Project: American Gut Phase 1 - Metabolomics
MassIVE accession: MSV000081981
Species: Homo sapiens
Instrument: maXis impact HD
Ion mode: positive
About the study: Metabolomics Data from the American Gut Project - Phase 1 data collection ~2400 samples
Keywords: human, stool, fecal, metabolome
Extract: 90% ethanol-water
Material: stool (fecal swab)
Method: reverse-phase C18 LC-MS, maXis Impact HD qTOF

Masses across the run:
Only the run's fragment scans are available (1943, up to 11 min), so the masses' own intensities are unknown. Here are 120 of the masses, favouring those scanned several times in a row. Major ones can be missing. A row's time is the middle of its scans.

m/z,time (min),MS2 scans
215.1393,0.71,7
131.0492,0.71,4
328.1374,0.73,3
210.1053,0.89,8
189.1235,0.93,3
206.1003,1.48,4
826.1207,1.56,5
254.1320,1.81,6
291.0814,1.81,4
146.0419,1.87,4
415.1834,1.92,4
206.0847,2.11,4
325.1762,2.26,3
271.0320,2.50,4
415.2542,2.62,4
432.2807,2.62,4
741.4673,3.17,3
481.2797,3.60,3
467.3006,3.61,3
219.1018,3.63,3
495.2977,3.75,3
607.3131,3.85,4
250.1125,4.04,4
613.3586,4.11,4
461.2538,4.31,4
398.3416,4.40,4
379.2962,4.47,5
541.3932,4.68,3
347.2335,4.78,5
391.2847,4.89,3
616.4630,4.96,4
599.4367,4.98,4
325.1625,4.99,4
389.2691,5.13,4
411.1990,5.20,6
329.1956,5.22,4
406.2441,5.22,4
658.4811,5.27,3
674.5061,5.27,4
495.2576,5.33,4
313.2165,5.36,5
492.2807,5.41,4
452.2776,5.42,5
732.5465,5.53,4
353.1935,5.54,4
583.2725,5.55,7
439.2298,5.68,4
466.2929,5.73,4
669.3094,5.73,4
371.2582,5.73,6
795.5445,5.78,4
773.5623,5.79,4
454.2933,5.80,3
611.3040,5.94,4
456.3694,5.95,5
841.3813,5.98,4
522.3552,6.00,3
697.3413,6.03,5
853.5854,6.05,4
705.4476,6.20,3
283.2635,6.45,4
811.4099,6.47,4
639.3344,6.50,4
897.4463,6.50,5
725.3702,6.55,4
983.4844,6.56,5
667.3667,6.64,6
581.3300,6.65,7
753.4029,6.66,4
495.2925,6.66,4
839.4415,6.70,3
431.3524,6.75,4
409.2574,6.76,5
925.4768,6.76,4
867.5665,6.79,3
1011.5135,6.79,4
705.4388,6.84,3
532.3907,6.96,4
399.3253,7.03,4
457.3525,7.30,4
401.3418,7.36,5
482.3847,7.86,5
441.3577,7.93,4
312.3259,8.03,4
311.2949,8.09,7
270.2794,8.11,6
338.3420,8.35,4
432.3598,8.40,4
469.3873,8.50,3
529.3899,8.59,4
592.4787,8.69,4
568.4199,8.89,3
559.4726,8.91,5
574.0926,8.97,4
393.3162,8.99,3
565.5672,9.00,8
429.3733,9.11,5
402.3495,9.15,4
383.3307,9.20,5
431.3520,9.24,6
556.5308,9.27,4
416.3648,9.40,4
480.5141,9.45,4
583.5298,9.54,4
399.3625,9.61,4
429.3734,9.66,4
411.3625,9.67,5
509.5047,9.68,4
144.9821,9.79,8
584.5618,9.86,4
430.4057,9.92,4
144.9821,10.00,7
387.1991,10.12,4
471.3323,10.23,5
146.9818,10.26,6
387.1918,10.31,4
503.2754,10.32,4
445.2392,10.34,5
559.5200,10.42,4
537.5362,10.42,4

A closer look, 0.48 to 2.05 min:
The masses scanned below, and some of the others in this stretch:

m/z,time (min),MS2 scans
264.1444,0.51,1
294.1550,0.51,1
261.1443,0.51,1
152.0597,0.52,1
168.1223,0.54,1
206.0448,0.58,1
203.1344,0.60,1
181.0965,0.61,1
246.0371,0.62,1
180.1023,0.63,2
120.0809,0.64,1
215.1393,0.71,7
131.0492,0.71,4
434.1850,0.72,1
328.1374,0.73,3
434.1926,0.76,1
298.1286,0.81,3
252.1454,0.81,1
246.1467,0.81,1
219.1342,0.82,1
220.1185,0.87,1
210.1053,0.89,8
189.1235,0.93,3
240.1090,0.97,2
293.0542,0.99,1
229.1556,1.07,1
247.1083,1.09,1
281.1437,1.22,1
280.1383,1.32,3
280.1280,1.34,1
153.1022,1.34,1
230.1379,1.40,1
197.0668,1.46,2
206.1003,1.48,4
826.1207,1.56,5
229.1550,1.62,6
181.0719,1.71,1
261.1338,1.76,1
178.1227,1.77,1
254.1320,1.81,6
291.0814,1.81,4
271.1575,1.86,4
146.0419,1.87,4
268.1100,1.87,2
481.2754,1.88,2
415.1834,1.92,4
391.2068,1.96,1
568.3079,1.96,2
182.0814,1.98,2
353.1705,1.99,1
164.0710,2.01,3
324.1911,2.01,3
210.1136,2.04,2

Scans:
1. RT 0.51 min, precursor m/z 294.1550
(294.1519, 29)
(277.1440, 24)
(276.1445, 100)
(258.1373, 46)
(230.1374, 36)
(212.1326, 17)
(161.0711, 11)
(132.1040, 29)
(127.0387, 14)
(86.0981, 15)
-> Ion C12H24NO7+, likely [M+H]+ of C12H23NO7; structure open.

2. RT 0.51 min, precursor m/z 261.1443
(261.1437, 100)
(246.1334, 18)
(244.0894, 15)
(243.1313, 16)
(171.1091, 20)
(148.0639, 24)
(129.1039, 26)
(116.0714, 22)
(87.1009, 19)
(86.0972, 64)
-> The ion is C11H21N2O5+. This scan alone may not settle the call.

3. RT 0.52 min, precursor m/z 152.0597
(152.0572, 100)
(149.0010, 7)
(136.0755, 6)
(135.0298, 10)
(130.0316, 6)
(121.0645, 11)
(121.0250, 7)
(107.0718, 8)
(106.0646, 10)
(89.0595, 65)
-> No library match. No confident formula. Small ions: 89.0595 C4H9O2+. Commonly read as 89.0595 (polyethylene glycol unit), though other structures fit.

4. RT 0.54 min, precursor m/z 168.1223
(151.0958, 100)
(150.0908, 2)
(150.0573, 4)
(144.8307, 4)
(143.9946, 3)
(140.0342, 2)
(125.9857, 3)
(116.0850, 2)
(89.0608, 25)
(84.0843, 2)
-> [M+NH4]+ of C6H14O4, probably Triethylene glycol, OCCOCCOCCO. This scan alone may not settle the call. (p = 0.73).
Chance of each structure for C6H14O4 [M+NH4]+: Triethylene glycol, OCCOCCOCCO, p=73%; not listed, p=27%
Peak assignments: 151.0958 C6H15O4+ (NH3 lost)

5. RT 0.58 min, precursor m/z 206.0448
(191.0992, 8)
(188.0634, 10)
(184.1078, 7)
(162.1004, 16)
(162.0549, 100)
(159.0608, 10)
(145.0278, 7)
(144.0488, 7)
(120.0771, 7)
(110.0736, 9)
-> Ion C10H8NO4+, likely [M+H]+ of C10H7NO4; structure open. (p = 0.73).
Peak assignments: 162.0549 C9H8NO2+ (CO2 lost); 145.0278 C9H5O2+ (CH3NO2 lost)

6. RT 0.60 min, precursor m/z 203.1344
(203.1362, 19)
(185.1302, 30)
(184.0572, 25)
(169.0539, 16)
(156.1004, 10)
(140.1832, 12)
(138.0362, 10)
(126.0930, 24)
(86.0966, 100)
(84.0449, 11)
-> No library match. No confident formula. Small ions: 86.0966 C5H12N+. Commonly read as 86.0966 (leucine or isoleucine immonium), though other structures fit.

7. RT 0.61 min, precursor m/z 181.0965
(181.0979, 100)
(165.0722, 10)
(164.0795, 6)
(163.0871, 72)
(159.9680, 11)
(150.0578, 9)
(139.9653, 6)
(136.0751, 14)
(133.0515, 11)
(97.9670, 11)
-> Tentative composition C9H13N2O2+. This scan alone may not settle the call. (p = 0.77).
Peak assignments: 181.0979 precursor; 163.0871 C9H11N2O+ (H2O lost); 136.0751 C8H10NO+ (CH3NO lost); 133.0515 C8H7NO+•

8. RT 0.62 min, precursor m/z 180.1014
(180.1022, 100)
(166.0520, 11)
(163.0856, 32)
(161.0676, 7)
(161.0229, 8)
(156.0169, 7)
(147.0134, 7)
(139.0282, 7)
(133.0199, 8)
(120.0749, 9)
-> Tentative composition C10H14NO2+. This scan alone may not settle the call.

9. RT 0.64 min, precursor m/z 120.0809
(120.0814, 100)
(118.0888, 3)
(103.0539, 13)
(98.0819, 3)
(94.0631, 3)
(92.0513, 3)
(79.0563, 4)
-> The ion is C8H10N+.

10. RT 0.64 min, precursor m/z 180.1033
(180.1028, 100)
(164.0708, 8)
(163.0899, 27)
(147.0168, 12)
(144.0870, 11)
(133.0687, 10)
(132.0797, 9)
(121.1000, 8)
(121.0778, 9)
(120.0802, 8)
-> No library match. No confident formula. Small ions: 120.0802 C8H10N+. Commonly read as 120.0802 (phenylalanine immonium), though other structures fit.

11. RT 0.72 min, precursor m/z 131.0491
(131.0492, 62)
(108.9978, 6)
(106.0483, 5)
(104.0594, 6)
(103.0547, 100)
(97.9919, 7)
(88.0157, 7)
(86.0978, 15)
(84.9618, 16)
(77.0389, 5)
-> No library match. No confident formula. Neutral losses: CO to 103.0547. Small ions: 103.0547 C8H7+, 77.0389 C6H5+.

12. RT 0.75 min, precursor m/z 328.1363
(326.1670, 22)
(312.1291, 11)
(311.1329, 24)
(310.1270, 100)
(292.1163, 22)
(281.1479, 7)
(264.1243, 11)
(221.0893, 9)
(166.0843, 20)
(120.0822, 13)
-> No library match. Tentative formulas, best first: C13H23NNaO7+ 0.55. If right, neutral C13H23NO7, [M+Na]+. Assuming C13H23NNaO7+: peaks explained: 310.1270 C13H21NNaO6+, 166.0843 C7H13NNaO2+. Neutral losses: C6H10O5 to 166.0843.

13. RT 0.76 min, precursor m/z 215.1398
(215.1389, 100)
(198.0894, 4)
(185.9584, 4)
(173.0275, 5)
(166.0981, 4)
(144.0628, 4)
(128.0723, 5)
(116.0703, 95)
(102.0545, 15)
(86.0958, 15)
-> Ion C10H19N2O3+, likely [M+H]+ of C10H18N2O3; structure open. (p = 0.81).
Peak assignments: 215.1389 precursor; 116.0703 C5H10NO2+ (C5H9NO lost); 102.0545 C4H8NO2+ (C6H11NO lost); 86.0958 C5H12N+ (C5H7NO3 lost)

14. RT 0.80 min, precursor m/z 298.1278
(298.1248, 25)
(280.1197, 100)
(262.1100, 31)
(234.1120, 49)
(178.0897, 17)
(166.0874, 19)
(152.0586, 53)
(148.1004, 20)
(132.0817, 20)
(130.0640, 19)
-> Tentative composition C14H20NO6+. This scan alone may not settle the call.

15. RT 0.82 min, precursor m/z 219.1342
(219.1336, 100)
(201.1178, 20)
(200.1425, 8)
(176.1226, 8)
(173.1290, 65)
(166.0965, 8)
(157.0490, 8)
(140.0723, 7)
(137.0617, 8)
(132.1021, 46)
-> Ion C9H19N2O4+, likely [M+H]+ of C9H18N2O4; structure open. (p = 0.84).
Chance of each structure for C9H18N2O4 [M+H]+: Serylleucine, CC(C)CC(NC(=O)C(N)CO)C(=O)O, p=21%; CC(C)CC(NC(=O)C(O)CN)C(=O)O, p=5%; Ser-Ile, CCC(C)C(NC(=O)C(N)CO)C(=O)O, p=3%; not listed, p=71%
Peak assignments: 219.1336 precursor; 173.1290 C8H17N2O2+ (CH2O2 lost); 132.1021 C6H14NO2+ (C3H5NO2 lost)

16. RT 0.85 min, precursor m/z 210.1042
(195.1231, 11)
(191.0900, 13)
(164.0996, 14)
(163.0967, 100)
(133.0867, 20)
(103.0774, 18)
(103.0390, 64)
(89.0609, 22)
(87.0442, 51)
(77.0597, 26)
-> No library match. No confident formula.

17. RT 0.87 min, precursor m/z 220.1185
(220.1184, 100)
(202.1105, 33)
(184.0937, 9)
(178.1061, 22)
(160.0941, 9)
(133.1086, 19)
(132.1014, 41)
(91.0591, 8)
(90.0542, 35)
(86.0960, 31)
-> Ion C9H18NO5+, likely [M+H]+ of C9H17NO5; structure open. (p = 0.89).
Chance of each structure for C9H17NO5 [M+H]+: pantothenic acid, CC(C)(CO)C(O)C(=O)NCCC(=O)O, p=34%; not listed, p=66%
Peak assignments: 220.1184 precursor; 178.1061 C7H16NO4+ (C2H2O lost); 132.1014 C6H14NO2+ (C3H4O3 lost); 90.0542 C3H8NO2+ (C6H10O3 lost); 86.0960 C5H12N+ (C4H6O5 lost)

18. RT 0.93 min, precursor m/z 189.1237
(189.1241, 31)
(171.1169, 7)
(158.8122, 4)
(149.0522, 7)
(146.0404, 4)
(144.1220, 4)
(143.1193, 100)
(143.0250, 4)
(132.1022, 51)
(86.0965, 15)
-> The ion is C8H17N2O3+. This scan alone may not settle the call.

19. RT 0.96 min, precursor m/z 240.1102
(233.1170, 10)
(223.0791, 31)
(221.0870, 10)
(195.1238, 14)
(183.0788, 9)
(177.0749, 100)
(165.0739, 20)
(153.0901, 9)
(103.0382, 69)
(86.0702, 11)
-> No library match. No confident formula. Small ions: 103.0382 C4H7O3+, 86.0702 C3H8N3+.

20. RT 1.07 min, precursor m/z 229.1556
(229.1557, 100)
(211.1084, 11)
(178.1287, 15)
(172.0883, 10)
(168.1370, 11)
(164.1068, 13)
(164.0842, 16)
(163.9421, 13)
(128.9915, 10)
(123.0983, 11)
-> Tentative composition C11H21N2O3+. This scan alone may not settle the call.

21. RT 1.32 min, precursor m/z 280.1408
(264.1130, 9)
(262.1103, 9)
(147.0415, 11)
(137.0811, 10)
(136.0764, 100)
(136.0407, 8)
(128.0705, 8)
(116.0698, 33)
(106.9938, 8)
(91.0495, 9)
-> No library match. No confident formula. Small ions: 136.0764 C8H10NO+, 116.0698 C5H10NO2+. Commonly read as 136.0764 (tyrosine immonium), though other structures fit.

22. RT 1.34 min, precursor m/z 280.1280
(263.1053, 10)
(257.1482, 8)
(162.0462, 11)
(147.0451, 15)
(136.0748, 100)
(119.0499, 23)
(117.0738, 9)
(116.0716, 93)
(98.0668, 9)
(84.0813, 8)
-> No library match. No confident formula. Small ions: 84.0813 C5H10N+.

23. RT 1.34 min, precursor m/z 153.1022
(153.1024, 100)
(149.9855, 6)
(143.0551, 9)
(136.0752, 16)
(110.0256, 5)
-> Ion C8H13N2O+, likely [M+H]+ of C8H12N2O; structure open.

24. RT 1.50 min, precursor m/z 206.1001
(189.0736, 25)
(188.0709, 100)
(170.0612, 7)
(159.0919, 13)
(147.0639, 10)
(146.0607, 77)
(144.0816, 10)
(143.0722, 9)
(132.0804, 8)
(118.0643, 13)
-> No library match. No confident formula. Small ions: 132.0804 C9H10N+, 118.0643 C8H8N+.

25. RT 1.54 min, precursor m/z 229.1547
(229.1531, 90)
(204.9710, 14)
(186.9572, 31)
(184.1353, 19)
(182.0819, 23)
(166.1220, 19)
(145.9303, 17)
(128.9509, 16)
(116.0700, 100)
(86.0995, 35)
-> Ion C11H21N2O3+, likely [M+H]+ of C11H20N2O3; structure open.

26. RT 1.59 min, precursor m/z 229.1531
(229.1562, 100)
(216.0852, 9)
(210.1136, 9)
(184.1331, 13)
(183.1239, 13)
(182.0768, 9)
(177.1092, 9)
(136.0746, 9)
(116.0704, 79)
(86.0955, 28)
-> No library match. No confident formula. Small ions: 116.0704 C5H10NO2+, 86.0955 C5H12N+. Commonly read as 86.0955 (leucine or isoleucine immonium), though other structures fit.

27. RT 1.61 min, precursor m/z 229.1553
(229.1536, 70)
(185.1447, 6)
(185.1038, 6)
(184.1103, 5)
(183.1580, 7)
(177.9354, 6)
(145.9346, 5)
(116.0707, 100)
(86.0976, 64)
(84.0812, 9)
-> Ion C11H21N2O3+, likely [M+H]+ of C11H20N2O3; structure open. This scan alone may not settle the call. (p = 0.93).
Chance of each structure for C11H20N2O3 [M+H]+: H-Ile-Pro-OH, CCC(C)C(N)C(=O)N1CCCC1C(=O)O, p=17%; Leucylproline, CC(C)CC(N)C(=O)N1CCCC1C(=O)O, p=13%; not listed, p=70%
Peak assignments: 229.1536 precursor; 116.0707 C5H10NO2+ (C6H11NO lost); 84.0812 C5H10N+ (C6H11NO3 lost)

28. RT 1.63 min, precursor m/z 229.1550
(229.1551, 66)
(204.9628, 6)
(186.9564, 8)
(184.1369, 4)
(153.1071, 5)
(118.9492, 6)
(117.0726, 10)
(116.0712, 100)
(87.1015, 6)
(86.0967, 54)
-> Ion C11H21N2O3+, likely [M+H]+ of C11H20N2O3; structure open. (p = 0.93). Class: Carboxylic acids and derivatives. This scan alone may not settle the call.
Chance of each structure for C11H20N2O3 [M+H]+: H-Ile-Pro-OH, CCC(C)C(N)C(=O)N1CCCC1C(=O)O, p=9%; Leucylproline, CC(C)CC(N)C(=O)N1CCCC1C(=O)O, p=7%; not listed, p=84%
Peak assignments: 229.1551 precursor; 116.0712 C5H10NO2+ (C6H11NO lost); 86.0967 C5H12N+ (C6H9NO3 lost)

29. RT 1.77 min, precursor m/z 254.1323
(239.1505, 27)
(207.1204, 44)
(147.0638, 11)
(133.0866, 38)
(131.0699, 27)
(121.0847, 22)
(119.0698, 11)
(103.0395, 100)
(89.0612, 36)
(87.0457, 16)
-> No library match. No confident formula. Small ions: 121.0847 C5H13O3+, 119.0698 C5H11O3+.

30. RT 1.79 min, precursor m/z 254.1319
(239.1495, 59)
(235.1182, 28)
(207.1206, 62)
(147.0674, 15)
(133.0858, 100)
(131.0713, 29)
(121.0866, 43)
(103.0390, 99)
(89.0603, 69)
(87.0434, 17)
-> Reads as magnesium adduct ion (MgC8H21N3O3Na+). (p = 0.52)

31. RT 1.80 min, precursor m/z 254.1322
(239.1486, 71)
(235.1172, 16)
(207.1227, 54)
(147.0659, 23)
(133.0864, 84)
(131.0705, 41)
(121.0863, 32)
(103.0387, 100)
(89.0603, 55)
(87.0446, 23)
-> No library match. No confident formula.

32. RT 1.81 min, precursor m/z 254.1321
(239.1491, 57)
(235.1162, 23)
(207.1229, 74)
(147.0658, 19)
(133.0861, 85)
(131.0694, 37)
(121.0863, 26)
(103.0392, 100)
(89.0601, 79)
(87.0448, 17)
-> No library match. No confident formula.

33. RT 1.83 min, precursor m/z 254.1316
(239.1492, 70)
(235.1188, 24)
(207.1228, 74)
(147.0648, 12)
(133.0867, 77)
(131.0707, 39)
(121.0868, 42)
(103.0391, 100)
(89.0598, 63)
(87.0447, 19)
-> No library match. No confident formula.

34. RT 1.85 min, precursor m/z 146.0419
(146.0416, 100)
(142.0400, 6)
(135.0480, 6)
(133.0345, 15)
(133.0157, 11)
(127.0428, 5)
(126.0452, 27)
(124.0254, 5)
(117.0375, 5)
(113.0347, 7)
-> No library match. No confident formula.

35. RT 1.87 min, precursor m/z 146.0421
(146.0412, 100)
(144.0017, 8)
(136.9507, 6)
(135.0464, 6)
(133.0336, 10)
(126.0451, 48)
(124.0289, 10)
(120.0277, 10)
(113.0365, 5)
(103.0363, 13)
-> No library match. No confident formula. Neutral losses: HNCO to 103.0363.

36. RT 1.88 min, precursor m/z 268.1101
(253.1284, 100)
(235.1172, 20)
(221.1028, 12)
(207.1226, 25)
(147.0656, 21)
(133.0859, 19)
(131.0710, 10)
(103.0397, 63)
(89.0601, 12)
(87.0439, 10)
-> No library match. No confident formula. Small ions: 89.0601 C4H9O2+, 87.0439 C4H7O2+.

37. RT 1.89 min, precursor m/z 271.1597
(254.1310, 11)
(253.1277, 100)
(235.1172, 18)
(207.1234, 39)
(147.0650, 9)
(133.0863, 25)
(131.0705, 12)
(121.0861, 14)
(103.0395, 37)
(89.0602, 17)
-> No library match. No confident formula.

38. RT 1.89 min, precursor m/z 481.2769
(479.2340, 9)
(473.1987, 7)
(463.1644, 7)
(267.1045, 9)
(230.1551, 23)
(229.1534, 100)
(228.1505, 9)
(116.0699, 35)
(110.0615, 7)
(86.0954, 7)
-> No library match. No confident formula. Small ions: 116.0699 C5H10NO2+, 86.0954 C5H12N+.

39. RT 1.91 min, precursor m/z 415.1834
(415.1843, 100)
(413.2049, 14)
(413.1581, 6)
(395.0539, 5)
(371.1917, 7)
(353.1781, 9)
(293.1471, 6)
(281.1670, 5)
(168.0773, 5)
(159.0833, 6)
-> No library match. No confident formula. Neutral losses: CO2 to 371.1917.

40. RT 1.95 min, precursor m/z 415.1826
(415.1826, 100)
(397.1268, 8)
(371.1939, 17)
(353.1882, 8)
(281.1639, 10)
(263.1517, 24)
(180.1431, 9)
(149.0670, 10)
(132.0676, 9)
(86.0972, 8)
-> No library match. No confident formula. Neutral losses: CO2 to 371.1939. Small ions: 86.0972 C5H12N+. Commonly read as 86.0972 (leucine or isoleucine immonium), though other structures fit.

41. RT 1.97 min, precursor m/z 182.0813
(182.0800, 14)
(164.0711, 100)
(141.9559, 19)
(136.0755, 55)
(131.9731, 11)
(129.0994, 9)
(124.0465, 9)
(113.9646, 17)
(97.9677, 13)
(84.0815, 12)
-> Ion C9H12NO3+, likely [M+H]+ of C9H11NO3; structure open. This scan alone may not settle the call. (p = 0.84).
Peak assignments: 182.0800 precursor; 164.0711 C9H10NO2+ (H2O lost); 136.0755 C8H10NO+ (CH2O2 lost); 84.0815 C5H10N+ (C4H2O3 lost)

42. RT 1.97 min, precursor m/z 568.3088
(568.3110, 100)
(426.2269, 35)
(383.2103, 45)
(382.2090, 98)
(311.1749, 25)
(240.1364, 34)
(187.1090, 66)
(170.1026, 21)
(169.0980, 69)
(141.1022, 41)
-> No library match. No confident formula. Small ions: 141.1022 C7H13N2O+.

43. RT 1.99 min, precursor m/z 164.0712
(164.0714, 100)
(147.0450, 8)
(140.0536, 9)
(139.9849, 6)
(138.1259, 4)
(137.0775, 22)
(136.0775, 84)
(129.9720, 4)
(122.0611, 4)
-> Comes out with scan 41, and together they fit one molecule, C9H11NO3, as [M+H]+ there and [M+H-H2O]+ here. That would make the ion C9H10NO2+.

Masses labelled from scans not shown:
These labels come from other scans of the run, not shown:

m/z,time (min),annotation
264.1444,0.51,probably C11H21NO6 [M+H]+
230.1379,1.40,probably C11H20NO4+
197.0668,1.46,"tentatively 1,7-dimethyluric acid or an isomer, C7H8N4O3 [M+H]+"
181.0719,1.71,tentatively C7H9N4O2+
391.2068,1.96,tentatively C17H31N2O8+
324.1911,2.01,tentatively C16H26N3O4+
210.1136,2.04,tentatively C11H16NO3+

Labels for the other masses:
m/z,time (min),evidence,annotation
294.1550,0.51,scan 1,probably C12H23NO7 [M+H]+
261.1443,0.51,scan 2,probably C11H21N2O5+
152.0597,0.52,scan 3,no label
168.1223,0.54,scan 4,"likely Triethylene glycol, C6H14O4 [M+NH4]+, usually a lab contaminant"
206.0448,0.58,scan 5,probably C10H7NO4 [M+H]+
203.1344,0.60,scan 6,no label
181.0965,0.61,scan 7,tentatively C9H13N2O2+
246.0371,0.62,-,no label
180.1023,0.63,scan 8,tentatively C10H14NO2+
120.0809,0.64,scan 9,probably C8H10N+
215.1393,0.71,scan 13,probably C10H18N2O3 [M+H]+
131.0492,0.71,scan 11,no label
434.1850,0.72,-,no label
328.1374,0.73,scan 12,no label
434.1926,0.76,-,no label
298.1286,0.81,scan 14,tentatively C14H20NO6+
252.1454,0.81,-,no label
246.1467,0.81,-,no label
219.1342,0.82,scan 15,probably C9H18N2O4 [M+H]+
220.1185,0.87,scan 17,probably C9H17NO5 [M+H]+
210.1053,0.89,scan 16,no label
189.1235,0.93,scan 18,probably C8H17N2O3+
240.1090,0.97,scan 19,no label
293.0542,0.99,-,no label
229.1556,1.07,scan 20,tentatively C11H21N2O3+
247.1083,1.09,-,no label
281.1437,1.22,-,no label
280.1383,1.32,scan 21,no label
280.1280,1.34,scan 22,no label
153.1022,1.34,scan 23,probably C8H12N2O [M+H]+
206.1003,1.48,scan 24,no label
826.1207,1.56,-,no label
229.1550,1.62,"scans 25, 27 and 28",probably C11H20N2O3 [M+H]+
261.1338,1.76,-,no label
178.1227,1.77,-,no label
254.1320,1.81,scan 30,probably a magnesium adduct ion
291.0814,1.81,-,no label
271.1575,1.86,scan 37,no label
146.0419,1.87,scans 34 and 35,no label
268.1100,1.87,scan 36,no label
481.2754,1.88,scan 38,no label
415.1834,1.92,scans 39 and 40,no label
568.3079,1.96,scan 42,no label
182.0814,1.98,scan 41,probably C9H11NO3 [M+H]+
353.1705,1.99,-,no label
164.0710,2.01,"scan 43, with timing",probably [M+H-H2O]+ of the molecule that gives 182.0814 (C9H11NO3)

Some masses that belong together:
- At 1.98 min, 2 masses probably come from one molecule, C9H11NO3: 182.0814 [M+H]+ and 164.0710 [M+H-H2O]+.